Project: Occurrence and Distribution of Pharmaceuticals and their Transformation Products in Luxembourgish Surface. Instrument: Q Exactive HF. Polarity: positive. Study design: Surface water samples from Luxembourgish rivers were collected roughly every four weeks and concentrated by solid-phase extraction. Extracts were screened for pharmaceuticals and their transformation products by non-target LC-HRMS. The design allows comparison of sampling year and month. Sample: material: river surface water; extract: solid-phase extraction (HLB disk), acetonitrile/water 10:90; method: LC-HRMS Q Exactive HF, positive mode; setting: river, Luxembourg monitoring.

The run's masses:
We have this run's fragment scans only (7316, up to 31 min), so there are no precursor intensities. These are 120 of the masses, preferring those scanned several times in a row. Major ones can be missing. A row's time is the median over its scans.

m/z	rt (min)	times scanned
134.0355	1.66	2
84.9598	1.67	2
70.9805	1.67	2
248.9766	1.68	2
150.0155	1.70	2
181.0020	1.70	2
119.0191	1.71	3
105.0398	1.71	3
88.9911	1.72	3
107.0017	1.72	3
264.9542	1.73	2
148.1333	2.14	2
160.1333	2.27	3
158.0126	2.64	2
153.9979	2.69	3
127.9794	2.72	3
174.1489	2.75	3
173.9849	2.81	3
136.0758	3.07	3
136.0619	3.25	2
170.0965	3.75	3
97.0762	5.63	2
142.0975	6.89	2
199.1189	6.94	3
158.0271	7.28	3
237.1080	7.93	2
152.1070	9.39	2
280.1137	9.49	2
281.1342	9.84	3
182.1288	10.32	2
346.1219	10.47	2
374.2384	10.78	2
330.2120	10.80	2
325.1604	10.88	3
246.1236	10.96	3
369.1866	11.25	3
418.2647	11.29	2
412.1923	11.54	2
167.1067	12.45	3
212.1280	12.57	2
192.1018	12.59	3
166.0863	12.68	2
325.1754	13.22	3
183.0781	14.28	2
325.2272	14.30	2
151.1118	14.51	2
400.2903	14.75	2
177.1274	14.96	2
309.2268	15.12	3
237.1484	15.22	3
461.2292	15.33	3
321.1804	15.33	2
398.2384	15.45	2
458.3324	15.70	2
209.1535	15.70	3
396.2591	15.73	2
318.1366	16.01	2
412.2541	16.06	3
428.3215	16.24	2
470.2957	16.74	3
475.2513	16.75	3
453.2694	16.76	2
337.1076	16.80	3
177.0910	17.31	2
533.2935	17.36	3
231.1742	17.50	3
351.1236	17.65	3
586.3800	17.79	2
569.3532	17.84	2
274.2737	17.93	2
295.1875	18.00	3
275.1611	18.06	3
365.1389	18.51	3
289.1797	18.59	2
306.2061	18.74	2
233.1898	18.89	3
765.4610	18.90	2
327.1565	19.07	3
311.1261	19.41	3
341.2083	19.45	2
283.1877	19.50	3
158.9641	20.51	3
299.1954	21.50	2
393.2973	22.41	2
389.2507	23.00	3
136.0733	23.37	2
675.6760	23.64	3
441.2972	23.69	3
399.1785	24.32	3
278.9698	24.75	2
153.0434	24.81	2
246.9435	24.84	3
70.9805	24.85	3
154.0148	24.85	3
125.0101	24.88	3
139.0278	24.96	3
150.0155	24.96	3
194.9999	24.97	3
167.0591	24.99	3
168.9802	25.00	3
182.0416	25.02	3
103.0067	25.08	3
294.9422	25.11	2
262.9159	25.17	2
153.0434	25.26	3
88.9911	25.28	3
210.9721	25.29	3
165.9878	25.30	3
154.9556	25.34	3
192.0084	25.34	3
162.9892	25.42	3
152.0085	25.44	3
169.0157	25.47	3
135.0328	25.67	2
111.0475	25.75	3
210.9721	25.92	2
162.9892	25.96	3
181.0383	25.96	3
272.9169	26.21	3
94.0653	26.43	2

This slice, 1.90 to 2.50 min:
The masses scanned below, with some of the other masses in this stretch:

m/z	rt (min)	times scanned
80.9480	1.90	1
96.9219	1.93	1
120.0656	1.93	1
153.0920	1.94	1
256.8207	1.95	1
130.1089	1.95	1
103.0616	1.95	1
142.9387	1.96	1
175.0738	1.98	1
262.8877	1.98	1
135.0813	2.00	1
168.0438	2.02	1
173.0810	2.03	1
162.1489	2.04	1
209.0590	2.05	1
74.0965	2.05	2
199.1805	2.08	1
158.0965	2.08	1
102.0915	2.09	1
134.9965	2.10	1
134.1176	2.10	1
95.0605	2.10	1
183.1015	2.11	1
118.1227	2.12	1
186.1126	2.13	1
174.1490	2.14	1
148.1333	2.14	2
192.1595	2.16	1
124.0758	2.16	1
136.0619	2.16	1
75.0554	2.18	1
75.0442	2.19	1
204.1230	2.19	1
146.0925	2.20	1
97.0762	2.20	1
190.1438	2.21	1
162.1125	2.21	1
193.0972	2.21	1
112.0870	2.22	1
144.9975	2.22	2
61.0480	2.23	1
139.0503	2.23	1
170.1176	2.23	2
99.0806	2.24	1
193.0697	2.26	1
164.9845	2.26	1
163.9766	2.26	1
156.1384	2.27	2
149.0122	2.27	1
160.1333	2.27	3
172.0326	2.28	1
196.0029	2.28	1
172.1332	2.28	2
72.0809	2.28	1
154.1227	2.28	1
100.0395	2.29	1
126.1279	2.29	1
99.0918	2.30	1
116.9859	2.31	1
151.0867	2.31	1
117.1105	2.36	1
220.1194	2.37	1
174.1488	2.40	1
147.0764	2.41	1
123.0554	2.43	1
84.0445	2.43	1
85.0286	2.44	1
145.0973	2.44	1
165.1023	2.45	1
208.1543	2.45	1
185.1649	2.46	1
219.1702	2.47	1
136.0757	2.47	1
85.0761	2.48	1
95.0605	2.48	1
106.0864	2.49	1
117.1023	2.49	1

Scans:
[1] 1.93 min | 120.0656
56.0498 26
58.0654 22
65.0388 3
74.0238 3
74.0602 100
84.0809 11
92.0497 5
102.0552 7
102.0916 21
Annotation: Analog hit: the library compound | CC(O)CNC1(C(=O)O)CCCC1 | [M+H]+ | delta -68.0626 | -C5H8. That gives C4H9NO3 ([M+H]+). The link is tentative.
Peak formulas, by exact mass:
56.0498 C3H6N+ (loss of CH2O2 + H2O)
58.0654 C3H8N+ (loss of CH2O3)
74.0602 C3H8NO+ (loss of CH2O2)
102.0552 C4H8NO2+ (loss of H2O)

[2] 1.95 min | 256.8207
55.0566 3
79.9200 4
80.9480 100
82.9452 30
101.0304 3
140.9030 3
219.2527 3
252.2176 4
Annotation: Reads as inorganic or metal-containing ion.

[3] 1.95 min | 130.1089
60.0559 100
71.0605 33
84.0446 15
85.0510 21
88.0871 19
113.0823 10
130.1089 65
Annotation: Likely formula C4H11N5 ([M+H]+, ion C4H12N5+). Likely class: Organonitrogen compounds.
Peak formulas, by exact mass:
71.0605 C3H7N2+ (loss of CH5N3)
88.0871 C3H10N3+ (loss of CH2N2)
113.0823 C4H9N4+ (loss of NH3)
130.1089 C4H12N5+ precursor

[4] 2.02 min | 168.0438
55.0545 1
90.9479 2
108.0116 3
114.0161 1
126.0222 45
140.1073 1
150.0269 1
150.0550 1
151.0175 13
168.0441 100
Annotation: Likely formula C3H9N3O3S ([M+H]+, ion C3H10N3O3S+). The call may need more than this one scan.
Ranked candidates for C3H9N3O3S [M+H]+:
2-carbamimidamidoethanesulfonic acid, N=C(N)NCCS(=O)(=O)O, p=49%
not listed, p=51%
Peak formulas, by exact mass:
108.0116 C2H6NO2S+ (loss of CH4N2O)
126.0222 C2H8NO3S+ (loss of CH2N2)
151.0175 C3H7N2O3S+ (loss of NH3)
168.0441 C3H10N3O3S+ precursor

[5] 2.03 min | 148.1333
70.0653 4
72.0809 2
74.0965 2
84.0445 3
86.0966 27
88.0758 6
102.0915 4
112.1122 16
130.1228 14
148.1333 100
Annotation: Likely formula C7H17NO2 ([M+H]+, ion C7H18NO2+). Likely class: Organonitrogen compounds.
Ranked candidates for C7H17NO2 [M+H]+:
3-[methyl(propyl)amino]propane-1,2-diol, CCCN(C)CC(O)CO, p=45%
not listed, p=55%
Peak formulas, by exact mass:
70.0653 C4H8N+
72.0809 C4H10N+ (loss of C3H8O2)
74.0965 C4H12N+ (loss of C3H6O2)
86.0966 C5H12N+ (loss of C2H6O2)
88.0758 C4H10NO+ (loss of C3H8O)
102.0915 C5H12NO+ (loss of C2H6O)
112.1122 C7H14N+ (loss of 2 H2O)
130.1228 C7H16NO+ (loss of H2O)
148.1333 C7H18NO2+ precursor

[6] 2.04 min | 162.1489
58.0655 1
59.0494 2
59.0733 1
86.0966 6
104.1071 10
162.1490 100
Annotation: Composition C8H20NO2+; not identified further. Likely class: Organonitrogen compounds.
Peak formulas, by exact mass:
58.0655 C3H8N+
59.0494 C3H7O+
86.0966 C5H12N+ (loss of C3H8O2)
104.1071 C5H14NO+ (loss of C3H6O)
162.1490 C8H20NO2+ precursor

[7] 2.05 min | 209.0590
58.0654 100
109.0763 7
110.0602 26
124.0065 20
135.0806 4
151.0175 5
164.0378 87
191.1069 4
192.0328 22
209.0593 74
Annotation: Likely formula C6H12N2O4S ([M+H]+, ion C6H13N2O4S+). Likely class: Carboxylic acids and derivatives.
Peak formulas, by exact mass:
58.0654 C3H8N+
109.0763 C6H9N2+
110.0602 C6H8NO+
124.0065 C2H6NO3S+ (loss of C4H7NO)
151.0175 C3H7N2O3S+ (loss of C3H6O)
164.0378 C5H10NO3S+ (loss of CH3NO)
192.0328 C6H10NO4S+ (loss of NH3)
209.0593 C6H13N2O4S+ precursor

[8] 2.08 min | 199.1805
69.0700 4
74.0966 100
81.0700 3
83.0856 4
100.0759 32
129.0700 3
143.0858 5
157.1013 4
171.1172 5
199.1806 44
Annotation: Tentatively 3-cyclohexyl-1,1-diethylurea, CCN(CC)C(=O)NC1CCCCC1 or a related isomer (C11H22N2O, [M+H]+). Likely class: Organic carbonic acids and derivatives.
Ranked candidates for C11H22N2O [M+H]+:
3-cyclohexyl-1,1-diethylurea, CCN(CC)C(=O)NC1CCCCC1, p=28%
not listed, p=72%
Peak formulas, by exact mass:
74.0966 C4H12N+
100.0759 C5H10NO+ (loss of C6H13N)
199.1806 C11H23N2O+ precursor

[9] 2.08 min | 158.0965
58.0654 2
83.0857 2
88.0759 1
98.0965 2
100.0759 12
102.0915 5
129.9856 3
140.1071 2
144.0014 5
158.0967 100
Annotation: No confident match or formula.

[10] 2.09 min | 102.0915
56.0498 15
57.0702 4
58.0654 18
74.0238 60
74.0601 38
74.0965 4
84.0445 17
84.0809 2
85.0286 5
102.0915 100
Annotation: Composition C5H12NO+; not identified further.

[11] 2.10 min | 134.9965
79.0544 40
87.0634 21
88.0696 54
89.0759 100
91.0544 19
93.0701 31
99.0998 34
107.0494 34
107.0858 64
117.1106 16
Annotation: Reads as inorganic or metal-containing ion. This scan alone may not settle the call.

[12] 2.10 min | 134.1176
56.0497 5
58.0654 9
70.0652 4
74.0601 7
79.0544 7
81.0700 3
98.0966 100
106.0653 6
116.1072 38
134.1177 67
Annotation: [M+H]+ of C6H15NO2. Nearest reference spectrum Diisopropanolamine, C(C)(O)CNCC(C)O; the fit is partial, so an isomer is as likely.
Peak formulas, by exact mass:
56.0497 C3H6N+
58.0654 C3H8N+ (loss of C3H8O2)
70.0652 C4H8N+
81.0700 C6H9+ (loss of 2 H2O + NH3)
98.0966 C6H12N+ (loss of 2 H2O)
116.1072 C6H14NO+ (loss of H2O)
134.1177 C6H16NO2+ precursor

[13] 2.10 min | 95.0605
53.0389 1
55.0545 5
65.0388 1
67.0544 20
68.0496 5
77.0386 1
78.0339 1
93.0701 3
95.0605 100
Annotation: Likely formula C5H6N2 ([M+H]+, ion C5H7N2+).

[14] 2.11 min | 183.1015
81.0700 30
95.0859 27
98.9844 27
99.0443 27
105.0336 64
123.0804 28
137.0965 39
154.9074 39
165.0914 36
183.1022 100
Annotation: Composition C10H15O3+; not identified further.
Peak formulas, by exact mass:
81.0700 C6H9+
95.0859 C7H11+ (loss of C3H4O3)
99.0443 C5H7O2+ (loss of C5H8O)
105.0336 C7H5O+
123.0804 C8H11O+ (loss of C2H4O2)
137.0965 C9H13O+ (loss of CH2O2)
165.0914 C10H13O2+ (loss of H2O)
183.1022 C10H15O3+ precursor

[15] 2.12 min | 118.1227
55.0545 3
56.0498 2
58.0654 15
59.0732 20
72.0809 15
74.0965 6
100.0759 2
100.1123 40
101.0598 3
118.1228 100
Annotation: Likely N,N-Diethylethanolamine, CCN(CC)CCO (C6H15NO, [M+H]+). Likely class: Organonitrogen compounds.
Ranked candidates for C6H15NO [M+H]+:
N,N-Diethylethanolamine, CCN(CC)CCO, p=74%
not listed, p=26%
Peak formulas, by exact mass:
55.0545 C4H7+
56.0498 C3H6N+
58.0654 C3H8N+ (loss of C3H8O)
72.0809 C4H10N+ (loss of C2H6O)
74.0965 C4H12N+ (loss of C2H4O)
100.1123 C6H14N+ (loss of H2O)
118.1228 C6H16NO+ precursor

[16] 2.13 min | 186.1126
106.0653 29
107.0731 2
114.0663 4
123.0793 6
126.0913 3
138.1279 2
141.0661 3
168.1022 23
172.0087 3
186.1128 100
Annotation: Likely formula C9H15NO3 ([M+H]+, ion C9H16NO3+).
Ranked candidates for C9H15NO3 [M+H]+:
3h-Adrenaline, CNCC(O)C1=CC=C(O)C(O)C1, p=20%
Ecgonine, CN1C2CCC1C(C(=O)O)C(O)C2, p=11%
not listed, p=69%
Peak formulas, by exact mass:
106.0653 C7H8N+
126.0913 C7H12NO+ (loss of C2H4O2)
168.1022 C9H14NO2+ (loss of H2O)
186.1128 C9H16NO3+ precursor

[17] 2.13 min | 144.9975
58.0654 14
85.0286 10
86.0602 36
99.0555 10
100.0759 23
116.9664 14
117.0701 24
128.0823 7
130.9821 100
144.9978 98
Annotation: Reads as inorganic or metal-containing ion. This scan alone may not settle the call.

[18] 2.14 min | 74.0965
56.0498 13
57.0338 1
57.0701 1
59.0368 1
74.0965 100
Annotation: Best ion formula, uncertain: C4H12N+.

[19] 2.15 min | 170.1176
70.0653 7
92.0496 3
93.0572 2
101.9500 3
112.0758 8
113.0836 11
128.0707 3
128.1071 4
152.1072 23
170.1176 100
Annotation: Likely formula C9H15NO2 ([M+H]+, ion C9H16NO2+).
Peak formulas, by exact mass:
70.0653 C4H8N+
92.0496 C6H6N+
93.0572 C6H7N+•
112.0758 C6H10NO+ (loss of C3H6O)
128.0707 C6H10NO2+ (loss of C3H6)
128.1071 C7H14NO+ (loss of C2H2O)
152.1072 C9H14NO+ (loss of H2O)
170.1176 C9H16NO2+ precursor

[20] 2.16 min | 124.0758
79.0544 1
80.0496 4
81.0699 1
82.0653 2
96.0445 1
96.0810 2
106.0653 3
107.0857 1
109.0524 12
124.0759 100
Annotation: Likely formula C7H9NO ([M+H]+, ion C7H10NO+).
Ranked candidates for C7H9NO [M+H]+:
2-ethylpyridin-3-ol, CCc1ncccc1O, p=6%
5-ethylpyridin-3-ol, CCc1cncc(O)c1, p=4%
not listed, p=90%
Peak formulas, by exact mass:
79.0544 C6H7+ (loss of CH3NO)
80.0496 C5H6N+ (loss of C2H4O)
81.0699 C6H9+ (loss of HNCO)
82.0653 C5H8N+ (loss of C2H2O)
96.0445 C5H6NO+ (loss of C2H4)
96.0810 C6H10N+ (loss of CO)
106.0653 C7H8N+ (loss of H2O)
109.0524 C6H7NO+•
124.0759 C7H10NO+ precursor

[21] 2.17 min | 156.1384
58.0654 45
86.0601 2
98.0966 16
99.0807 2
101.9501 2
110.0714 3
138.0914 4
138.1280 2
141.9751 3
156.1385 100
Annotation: Composition C9H18NO+; not identified further. May be an in-source fragment.
Peak formulas, by exact mass:
58.0654 C3H8N+ (loss of C6H10O)
86.0601 C4H8NO+ (loss of C5H10)
98.0966 C6H12N+ (loss of C3H6O)
99.0807 C6H11O+ (loss of C3H7N)
138.1280 C9H16N+ (loss of H2O)
156.1385 C9H18NO+ precursor

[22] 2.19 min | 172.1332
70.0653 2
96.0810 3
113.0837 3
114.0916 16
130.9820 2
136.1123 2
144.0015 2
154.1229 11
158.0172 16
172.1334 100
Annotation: Composition C9H18NO2+; not identified further.
Peak formulas, by exact mass:
70.0653 C4H8N+
96.0810 C6H10N+ (loss of C3H8O2)
114.0916 C6H12NO+ (loss of C3H6O)
136.1123 C9H14N+ (loss of 2 H2O)
154.1229 C9H16NO+ (loss of H2O)
172.1334 C9H18NO2+ precursor

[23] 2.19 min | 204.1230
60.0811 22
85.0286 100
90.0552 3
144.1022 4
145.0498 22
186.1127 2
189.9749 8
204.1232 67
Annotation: Composition C9H18NO4+; not identified further. Likely class: Carboxylic acids and derivatives.
Peak formulas, by exact mass:
60.0811 C3H10N+
85.0286 C4H5O2+
144.1022 C7H14NO2+ (loss of C2H4O2)
145.0498 C6H9O4+ (loss of C3H9N)
204.1232 C9H18NO4+ precursor

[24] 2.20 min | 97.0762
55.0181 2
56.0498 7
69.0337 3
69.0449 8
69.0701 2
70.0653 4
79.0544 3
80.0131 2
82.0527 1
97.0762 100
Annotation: Best ion formula, uncertain: C5H9N2+.
Peak formulas, by exact mass:
56.0498 C3H6N+ (loss of C2H3N)
69.0449 C3H5N2+ (loss of C2H4)
70.0653 C4H8N+ (loss of HCN)
97.0762 C5H9N2+ precursor

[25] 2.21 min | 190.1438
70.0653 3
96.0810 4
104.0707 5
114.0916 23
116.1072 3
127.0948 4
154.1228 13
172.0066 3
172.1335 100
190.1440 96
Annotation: Likely formula C9H19NO3 ([M+H]+, ion C9H20NO3+).
Peak formulas, by exact mass:
96.0810 C6H10N+
104.0707 C4H10NO2+ (loss of C5H10O)
114.0916 C6H12NO+ (loss of C3H8O2)
154.1228 C9H16NO+ (loss of 2 H2O)
172.1335 C9H18NO2+ (loss of H2O)
190.1440 C9H20NO3+ precursor

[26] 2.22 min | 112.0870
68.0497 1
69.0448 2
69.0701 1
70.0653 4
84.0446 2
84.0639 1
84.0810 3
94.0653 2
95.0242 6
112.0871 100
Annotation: Likely formula C5H9N3 ([M+H]+, ion C5H10N3+).

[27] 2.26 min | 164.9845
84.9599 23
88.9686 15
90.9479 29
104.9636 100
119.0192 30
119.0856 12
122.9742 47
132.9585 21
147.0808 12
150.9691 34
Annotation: Reads as iron adduct ion (FeC3H9O4+).

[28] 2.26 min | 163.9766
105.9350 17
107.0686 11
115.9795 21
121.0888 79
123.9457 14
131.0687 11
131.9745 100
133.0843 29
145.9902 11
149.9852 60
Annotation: Reads as iron adduct ion (FeC3H8O4+).

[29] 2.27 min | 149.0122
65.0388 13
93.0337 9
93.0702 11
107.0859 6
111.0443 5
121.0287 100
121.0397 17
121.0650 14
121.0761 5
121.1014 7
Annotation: No confident match or formula.

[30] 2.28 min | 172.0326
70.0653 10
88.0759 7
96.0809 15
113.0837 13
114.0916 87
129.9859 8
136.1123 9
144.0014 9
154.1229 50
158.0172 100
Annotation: Best ion formula, uncertain: C3H7N3NaO4+. This ion alone may not settle the call.

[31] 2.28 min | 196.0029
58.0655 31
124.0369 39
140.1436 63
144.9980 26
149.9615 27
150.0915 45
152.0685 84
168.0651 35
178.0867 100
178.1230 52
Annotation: Reads as iron adduct ion (FeC4H12O5+). This scan alone may not settle the call.

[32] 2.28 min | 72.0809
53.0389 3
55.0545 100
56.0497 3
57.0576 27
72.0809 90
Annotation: Composition C4H10N+; not identified further.
Peak formulas, by exact mass:
55.0545 C4H7+ (loss of NH3)
72.0809 C4H10N+ precursor

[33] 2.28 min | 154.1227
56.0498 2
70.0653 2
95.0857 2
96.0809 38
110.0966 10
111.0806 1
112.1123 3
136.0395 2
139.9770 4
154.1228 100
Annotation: Appears at about the same time as scan 25, and the two masses fit one molecule, C9H19NO3, as [M+H]+ there and [M+H-2H2O]+ here. So this ion is probably C9H16NO+.
Ranked candidates for C9H15NO [M+H]+:
Pseudopelletierine, CN1C2CCCC1CC(=O)C2, p=17%
not listed, p=83%
Peak formulas, by exact mass:
56.0498 C3H6N+ (loss of C6H10O)
70.0653 C4H8N+ (loss of C5H8O)
95.0857 C7H11+ (loss of C2H5NO)
96.0809 C6H10N+ (loss of C3H6O)
110.0966 C7H12N+ (loss of C2H4O)
112.1123 C7H14N+ (loss of C2H2O)
154.1228 C9H16NO+ precursor

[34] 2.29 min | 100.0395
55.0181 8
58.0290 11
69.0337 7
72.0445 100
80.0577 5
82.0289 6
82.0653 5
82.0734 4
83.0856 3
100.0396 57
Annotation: [M+H]+ of C4H5NO2; best candidate, uncertain: Succinimide, O=C1CCC(=O)N1.
Ranked candidates for C4H5NO2 [M+H]+:
Succinimide, O=C1CCC(=O)N1, p=53%
5-iminooxolan-2-one, N=C1CCC(=O)O1, p=12%
not listed, p=35%
Peak formulas, by exact mass:
55.0181 C3H3O+ (loss of CH3NO)
58.0290 C2H4NO+ (loss of C2H2O)
72.0445 C3H6NO+ (loss of CO)
82.0289 C4H4NO+ (loss of H2O)
100.0396 C4H6NO2+ precursor

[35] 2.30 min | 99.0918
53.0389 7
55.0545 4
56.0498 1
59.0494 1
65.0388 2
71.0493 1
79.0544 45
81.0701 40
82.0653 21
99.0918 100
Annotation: Composition C5H11N2+; not identified further. This scan alone may not settle the call.

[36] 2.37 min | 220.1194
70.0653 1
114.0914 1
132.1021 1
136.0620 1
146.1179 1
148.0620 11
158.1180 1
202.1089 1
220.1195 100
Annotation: Composition C10H14N5O+; not identified further. Likely class: Imidazopyrimidines.
Peak formulas, by exact mass:
70.0653 C4H8N+
114.0914 C6H12NO+
136.0620 C5H6N5+ (loss of C5H8O)
148.0620 C6H6N5+ (loss of C4H8O)
202.1089 C10H12N5+ (loss of H2O)
220.1195 C10H14N5O+ precursor

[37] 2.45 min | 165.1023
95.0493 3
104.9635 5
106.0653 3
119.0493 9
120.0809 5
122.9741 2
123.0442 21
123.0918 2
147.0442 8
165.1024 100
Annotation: Composition C9H13N2O+; not identified further.

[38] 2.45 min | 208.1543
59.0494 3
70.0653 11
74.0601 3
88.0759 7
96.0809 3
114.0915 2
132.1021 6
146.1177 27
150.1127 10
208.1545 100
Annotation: Composition C9H22NO4+; not identified further.
Peak formulas, by exact mass:
59.0494 C3H7O+
70.0653 C4H8N+
74.0601 C3H8NO+
88.0759 C4H10NO+
96.0809 C6H10N+
114.0915 C6H12NO+
132.1021 C6H14NO2+ (loss of C3H8O2)
146.1177 C7H16NO2+ (loss of C2H6O2)
150.1127 C6H16NO3+ (loss of C3H6O)
208.1545 C9H22NO4+ precursor

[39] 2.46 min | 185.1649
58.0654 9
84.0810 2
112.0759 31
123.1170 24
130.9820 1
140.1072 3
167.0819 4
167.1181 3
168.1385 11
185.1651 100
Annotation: Composition C10H21N2O+; not identified further.
Peak formulas, by exact mass:
58.0654 C3H8N+
84.0810 C5H10N+
112.0759 C6H10NO+ (loss of C4H11N)
123.1170 C9H15+ (loss of CH6N2O)
140.1072 C8H14NO+ (loss of C2H7N)
168.1385 C10H18NO+ (loss of NH3)
185.1651 C10H21N2O+ precursor

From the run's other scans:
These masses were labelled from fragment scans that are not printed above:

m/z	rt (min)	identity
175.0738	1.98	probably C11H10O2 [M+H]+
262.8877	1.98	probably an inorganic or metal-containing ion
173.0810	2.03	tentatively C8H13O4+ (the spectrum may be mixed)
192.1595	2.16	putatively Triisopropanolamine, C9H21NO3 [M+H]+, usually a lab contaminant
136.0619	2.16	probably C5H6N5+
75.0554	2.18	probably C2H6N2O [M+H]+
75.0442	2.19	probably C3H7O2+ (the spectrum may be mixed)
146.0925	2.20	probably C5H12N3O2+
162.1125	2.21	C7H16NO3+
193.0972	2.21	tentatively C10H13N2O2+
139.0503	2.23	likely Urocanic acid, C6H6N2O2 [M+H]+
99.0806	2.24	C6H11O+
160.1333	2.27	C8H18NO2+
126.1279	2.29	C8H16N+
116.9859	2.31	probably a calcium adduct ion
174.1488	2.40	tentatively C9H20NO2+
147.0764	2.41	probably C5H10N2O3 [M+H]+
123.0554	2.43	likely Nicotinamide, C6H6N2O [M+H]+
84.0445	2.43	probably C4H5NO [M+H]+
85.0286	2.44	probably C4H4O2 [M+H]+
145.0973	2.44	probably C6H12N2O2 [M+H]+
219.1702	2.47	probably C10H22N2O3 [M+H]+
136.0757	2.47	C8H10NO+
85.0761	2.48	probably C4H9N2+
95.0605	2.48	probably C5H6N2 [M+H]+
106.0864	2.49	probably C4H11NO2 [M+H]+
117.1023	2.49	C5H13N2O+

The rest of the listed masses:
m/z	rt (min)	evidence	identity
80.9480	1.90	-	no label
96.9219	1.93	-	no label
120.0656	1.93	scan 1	probably C4H9NO3 [M+H]+
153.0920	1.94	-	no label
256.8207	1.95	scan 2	probably an inorganic or metal-containing ion
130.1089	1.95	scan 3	probably C4H11N5 [M+H]+
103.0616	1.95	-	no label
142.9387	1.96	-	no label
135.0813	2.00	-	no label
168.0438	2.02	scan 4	probably C3H9N3O3S [M+H]+
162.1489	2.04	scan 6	C8H20NO2+
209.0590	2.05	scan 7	probably C6H12N2O4S [M+H]+
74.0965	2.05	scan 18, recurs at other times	tentatively C4H12N+ (perhaps background, or a peak's tail)
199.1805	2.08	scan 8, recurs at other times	tentatively 3-cyclohexyl-1,1-diethylurea or an isomer, C11H22N2O [M+H]+ (perhaps background, or a peak's tail)
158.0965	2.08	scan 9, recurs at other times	no label (perhaps background, or a peak's tail)
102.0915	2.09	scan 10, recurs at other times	probably C5H12NO+ (perhaps background, or a peak's tail)
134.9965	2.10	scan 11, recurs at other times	probably an inorganic or metal-containing ion (perhaps background, or a peak's tail)
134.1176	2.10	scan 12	tentatively Diisopropanolamine or an isomer, C6H15NO2 [M+H]+, usually a lab contaminant
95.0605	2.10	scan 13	probably C5H6N2 [M+H]+
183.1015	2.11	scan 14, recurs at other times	C10H15O3+ (perhaps background, or a peak's tail)
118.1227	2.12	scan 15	likely N,N-Diethylethanolamine, C6H15NO [M+H]+, usually a lab contaminant
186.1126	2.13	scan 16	probably C9H15NO3 [M+H]+
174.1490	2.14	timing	probably [M+H-H2O]+ of the molecule that gives 192.1595 (putatively Triisopropanolamine), usually a lab contaminant
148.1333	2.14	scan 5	probably C7H17NO2 [M+H]+
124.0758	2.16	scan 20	probably C7H9NO [M+H]+
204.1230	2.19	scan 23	C9H18NO4+
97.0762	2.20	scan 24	tentatively C5H9N2+
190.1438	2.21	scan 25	probably C9H19NO3 [M+H]+
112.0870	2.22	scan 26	probably C5H9N3 [M+H]+
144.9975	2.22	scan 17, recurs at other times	probably an inorganic or metal-containing ion (perhaps background, or a peak's tail)
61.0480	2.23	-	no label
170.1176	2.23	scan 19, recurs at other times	probably C9H15NO2 [M+H]+ (perhaps background, or a peak's tail)
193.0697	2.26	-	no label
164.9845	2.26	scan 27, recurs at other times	probably an iron adduct ion (perhaps background, or a peak's tail)
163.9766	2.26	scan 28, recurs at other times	probably an iron adduct ion (perhaps background, or a peak's tail)
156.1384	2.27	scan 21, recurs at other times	C9H18NO+ (perhaps background, or a peak's tail)
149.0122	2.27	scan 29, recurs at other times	no label (perhaps background, or a peak's tail)
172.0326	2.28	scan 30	tentatively C3H7N3NaO4+
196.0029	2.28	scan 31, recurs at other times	probably an iron adduct ion (perhaps background, or a peak's tail)
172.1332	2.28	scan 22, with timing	probably [M+H-H2O]+ of the molecule that gives 190.1438 (C9H19NO3)
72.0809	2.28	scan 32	C4H10N+
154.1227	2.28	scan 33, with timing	probably [M+H-2H2O]+ of the molecule that gives 190.1438 (C9H19NO3)
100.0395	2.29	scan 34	tentatively Succinimide, C4H5NO2 [M+H]+
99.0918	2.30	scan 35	probably C5H11N2+
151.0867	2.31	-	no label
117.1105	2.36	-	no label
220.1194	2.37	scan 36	C10H14N5O+
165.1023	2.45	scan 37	probably C9H13N2O+
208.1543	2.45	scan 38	C9H22NO4+
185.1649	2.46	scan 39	C10H21N2O+

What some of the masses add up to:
- At 2.16 min, 2 masses probably come from one molecule, putatively Triisopropanolamine (C9H21NO3), usually a lab contaminant: 192.1595 [M+H]+ and 174.1490 [M+H-H2O]+.
- At 2.21 min, 3 masses probably come from one molecule, C9H19NO3: 190.1438 [M+H]+, 172.1332 [M+H-H2O]+ and 154.1227 [M+H-2H2O]+.